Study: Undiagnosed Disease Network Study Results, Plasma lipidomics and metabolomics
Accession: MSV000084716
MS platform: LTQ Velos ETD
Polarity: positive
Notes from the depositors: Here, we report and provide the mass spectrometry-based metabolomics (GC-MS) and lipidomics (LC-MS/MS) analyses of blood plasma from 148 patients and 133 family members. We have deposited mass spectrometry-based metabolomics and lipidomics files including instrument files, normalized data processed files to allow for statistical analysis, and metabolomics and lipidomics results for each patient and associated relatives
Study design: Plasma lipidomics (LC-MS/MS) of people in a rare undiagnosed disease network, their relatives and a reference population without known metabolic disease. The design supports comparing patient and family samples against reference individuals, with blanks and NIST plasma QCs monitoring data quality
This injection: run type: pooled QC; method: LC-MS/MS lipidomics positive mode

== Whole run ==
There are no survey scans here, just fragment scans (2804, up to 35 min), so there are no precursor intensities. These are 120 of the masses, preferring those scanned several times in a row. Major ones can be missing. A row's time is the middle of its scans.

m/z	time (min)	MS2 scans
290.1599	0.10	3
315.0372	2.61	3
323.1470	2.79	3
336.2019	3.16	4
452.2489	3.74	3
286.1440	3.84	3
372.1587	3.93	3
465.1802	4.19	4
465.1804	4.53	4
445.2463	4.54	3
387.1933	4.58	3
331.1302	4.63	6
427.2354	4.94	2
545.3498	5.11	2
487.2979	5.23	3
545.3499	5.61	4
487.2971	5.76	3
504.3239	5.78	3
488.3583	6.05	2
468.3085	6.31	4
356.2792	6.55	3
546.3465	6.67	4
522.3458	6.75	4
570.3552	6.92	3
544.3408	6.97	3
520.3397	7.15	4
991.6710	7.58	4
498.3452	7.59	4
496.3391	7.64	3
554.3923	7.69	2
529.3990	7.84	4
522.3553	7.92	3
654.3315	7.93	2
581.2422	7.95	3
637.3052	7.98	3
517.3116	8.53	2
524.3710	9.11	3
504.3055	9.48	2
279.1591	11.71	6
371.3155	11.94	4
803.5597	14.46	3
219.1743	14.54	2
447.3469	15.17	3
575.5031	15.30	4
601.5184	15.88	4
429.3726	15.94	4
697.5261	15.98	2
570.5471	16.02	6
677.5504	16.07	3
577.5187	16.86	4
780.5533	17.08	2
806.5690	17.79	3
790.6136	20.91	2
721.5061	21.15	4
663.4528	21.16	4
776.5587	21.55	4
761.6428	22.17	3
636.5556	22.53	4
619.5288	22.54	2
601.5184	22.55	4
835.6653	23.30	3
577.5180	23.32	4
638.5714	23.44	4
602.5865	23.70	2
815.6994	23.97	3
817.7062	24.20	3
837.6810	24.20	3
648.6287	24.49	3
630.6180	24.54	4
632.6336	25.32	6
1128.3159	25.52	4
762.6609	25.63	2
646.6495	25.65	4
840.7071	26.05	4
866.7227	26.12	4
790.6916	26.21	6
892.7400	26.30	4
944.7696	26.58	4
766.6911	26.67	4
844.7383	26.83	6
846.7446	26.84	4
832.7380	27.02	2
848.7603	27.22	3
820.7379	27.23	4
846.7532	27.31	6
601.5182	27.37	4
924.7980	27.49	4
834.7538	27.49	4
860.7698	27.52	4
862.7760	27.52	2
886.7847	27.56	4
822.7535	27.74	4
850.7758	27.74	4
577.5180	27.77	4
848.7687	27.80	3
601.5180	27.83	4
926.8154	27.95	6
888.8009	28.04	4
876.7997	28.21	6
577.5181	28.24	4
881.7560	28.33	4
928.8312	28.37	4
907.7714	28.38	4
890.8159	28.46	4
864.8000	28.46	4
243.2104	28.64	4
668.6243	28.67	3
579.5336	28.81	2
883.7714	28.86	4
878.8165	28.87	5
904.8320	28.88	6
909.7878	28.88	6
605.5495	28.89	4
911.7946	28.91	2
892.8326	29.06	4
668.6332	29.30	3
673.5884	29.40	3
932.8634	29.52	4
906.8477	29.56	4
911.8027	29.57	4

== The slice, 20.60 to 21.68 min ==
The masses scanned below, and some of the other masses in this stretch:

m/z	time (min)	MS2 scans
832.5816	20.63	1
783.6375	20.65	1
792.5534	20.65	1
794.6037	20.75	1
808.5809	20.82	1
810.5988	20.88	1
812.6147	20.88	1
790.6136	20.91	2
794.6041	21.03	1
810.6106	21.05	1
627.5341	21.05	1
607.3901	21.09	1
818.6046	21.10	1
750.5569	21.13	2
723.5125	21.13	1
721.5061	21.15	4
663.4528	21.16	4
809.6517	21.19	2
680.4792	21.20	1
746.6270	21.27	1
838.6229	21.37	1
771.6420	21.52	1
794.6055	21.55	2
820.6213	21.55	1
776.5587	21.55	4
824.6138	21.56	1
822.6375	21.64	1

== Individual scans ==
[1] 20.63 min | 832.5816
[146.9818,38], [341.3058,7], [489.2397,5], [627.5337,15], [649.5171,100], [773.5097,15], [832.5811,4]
Neutral losses: C3H9N to 773.5097. A weak lead: PC 38:4, C46H84NO8P, [M+Na]+. Confidence 0.50.

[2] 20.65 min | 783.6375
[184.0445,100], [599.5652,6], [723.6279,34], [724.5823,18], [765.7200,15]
Likely the lipid SM 40:3;O2 (C45H87N2O6P, [M+H]+). A better scan would help confirm this. Confidence 0.74.

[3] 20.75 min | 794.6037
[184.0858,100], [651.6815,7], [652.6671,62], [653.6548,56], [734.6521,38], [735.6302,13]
Best ion formula, uncertain: C46H85NO7P+. A better scan would help confirm this. Much of the strong signal is not assigned to this ion.

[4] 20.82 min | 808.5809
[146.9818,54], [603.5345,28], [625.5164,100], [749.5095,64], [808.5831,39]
Neutral losses: C3H9N to 749.5095. Best ion formula, uncertain: C44H84NNaO8P+. Confidence 0.64. Likely class: Glycerophospholipids.

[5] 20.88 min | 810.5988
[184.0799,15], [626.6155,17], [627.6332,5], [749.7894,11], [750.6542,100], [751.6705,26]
Best ion formula, uncertain: C46H85NO8P+. Much of the strong signal is not assigned to this ion.

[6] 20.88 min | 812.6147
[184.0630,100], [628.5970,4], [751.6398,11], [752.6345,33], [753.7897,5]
Best ion formula, uncertain: C46H87NO8P+. A better scan would help confirm this.

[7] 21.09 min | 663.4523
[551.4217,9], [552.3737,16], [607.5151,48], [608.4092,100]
Ion formula C42H64O4P+; adduct and structure open. A better scan would help confirm this.

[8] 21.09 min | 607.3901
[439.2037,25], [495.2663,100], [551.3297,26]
Neutral losses: C4H8 to 551.3297. C38H56O4P+; most likely C38H55O4P as [M+H]+. No structure assigned. Confidence 0.88.
Possible structures for C38H55O4P [M+H]+ (probability):
CC(C)(C)c1ccc(OP(=O)(Oc2ccc(C(C)(C)C)cc2C(C)(C)C)Oc2ccc(C(C)(C)C)cc2C(C)(C)C)cc1 (in silico) (0.16)
(2-tert-butylphenyl) bis(2,4-ditert-butylphenyl) phosphate, CC(C)(C)c1ccc(OP(=O)(Oc2ccccc2C(C)(C)C)Oc2ccc(C(C)(C)C)cc2C(C)(C)C)c(C(C)(C)C)c1 (0.04)
none of these (0.80)

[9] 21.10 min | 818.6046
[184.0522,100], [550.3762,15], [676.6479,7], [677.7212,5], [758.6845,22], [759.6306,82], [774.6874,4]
Best ion formula, uncertain: C48H85NO7P+. A better scan would help confirm this.

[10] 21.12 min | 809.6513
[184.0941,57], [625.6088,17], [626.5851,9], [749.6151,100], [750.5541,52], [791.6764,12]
Best ion formula, uncertain: C47H90N2O6P+. A better scan would help confirm this.

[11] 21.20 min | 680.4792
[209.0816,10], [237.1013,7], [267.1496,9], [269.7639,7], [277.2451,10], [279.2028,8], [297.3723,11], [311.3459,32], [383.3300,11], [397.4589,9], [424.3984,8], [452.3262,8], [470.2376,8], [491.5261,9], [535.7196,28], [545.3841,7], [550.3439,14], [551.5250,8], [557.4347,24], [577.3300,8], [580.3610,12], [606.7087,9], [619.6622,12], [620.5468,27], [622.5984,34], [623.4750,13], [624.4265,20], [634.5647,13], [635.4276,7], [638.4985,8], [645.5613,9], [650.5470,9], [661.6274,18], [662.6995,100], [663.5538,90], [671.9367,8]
Best ion formula, uncertain: C42H67NO4P+. Another ion of the same compound would help confirm this. Much of the strong signal is not assigned to this ion.

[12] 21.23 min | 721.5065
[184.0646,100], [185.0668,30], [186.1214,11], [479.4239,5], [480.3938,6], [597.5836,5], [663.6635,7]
Best ion formula, uncertain: C38H73O12+. A better scan would help confirm this. Much of the strong signal is not assigned to this ion.

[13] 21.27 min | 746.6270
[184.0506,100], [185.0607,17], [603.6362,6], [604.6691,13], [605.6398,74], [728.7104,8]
Best ion formula, uncertain: C42H86N2O6P+. What was isolated is the M+1 isotope of that ion. Confidence 0.66.

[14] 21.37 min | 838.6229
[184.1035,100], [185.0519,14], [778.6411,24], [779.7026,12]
Best ion formula, uncertain: C48H87NO8P+. What was isolated is the M+2 isotope of that ion.

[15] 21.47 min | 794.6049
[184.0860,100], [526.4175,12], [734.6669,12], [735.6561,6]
Best ion formula, uncertain: C46H85NO7P+. Confidence 0.82. Likely class: Glycerophospholipids. A better scan would help confirm this.

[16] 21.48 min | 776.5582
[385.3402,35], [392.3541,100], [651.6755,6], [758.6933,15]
Ion formula C45H79NO7P+; adduct and structure open. Confidence 0.98. Likely class: Glycerophospholipids. A better scan would help confirm this.

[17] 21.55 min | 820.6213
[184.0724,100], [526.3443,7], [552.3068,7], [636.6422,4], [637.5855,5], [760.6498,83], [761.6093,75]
[M+H]+ of PC O-40:6, C48H86NO7P (rule-based lipid annotation).

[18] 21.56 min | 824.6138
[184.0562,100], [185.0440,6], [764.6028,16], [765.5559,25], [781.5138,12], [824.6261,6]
Ion formula C47H87NO8P+; adduct and structure open. A better scan would help confirm this.

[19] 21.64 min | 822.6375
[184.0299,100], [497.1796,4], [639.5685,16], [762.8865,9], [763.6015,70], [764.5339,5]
Best ion formula, uncertain: C48H89NO7P+. A better scan would help confirm this. Confidence 0.73.

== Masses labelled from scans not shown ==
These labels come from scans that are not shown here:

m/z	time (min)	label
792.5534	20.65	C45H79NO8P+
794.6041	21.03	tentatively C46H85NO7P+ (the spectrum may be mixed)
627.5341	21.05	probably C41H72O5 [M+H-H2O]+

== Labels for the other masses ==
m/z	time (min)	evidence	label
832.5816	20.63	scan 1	tentatively PC 38:4, C46H84NO8P [M+Na]+
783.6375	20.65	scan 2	likely SM 40:3;O2, C45H87N2O6P [M+H]+
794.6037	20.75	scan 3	tentatively C46H85NO7P+ (the spectrum may be mixed)
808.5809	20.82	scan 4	tentatively C44H84NNaO8P+
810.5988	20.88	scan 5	tentatively C46H85NO8P+ (the spectrum may be mixed)
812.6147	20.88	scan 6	tentatively C46H87NO8P+
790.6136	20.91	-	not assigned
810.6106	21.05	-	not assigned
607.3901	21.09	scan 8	probably C38H55O4P [M+H]+
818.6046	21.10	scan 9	tentatively C48H85NO7P+
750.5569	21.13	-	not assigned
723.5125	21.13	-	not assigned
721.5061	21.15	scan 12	tentatively C38H73O12+ (the spectrum may be mixed)
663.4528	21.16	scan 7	probably C42H64O4P+
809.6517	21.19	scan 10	tentatively C47H90N2O6P+
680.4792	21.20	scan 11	tentatively C42H67NO4P+ (the spectrum may be mixed)
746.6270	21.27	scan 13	perhaps an isotope peak of C42H86N2O6P+
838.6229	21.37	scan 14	perhaps an isotope peak of C48H87NO8P+
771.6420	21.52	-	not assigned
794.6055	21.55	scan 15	tentatively C46H85NO7P+
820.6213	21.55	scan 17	PC O-40:6, C48H86NO7P [M+H]+
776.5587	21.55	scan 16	probably C45H79NO7P+
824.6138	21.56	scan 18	probably C47H87NO8P+
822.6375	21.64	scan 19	tentatively C48H89NO7P+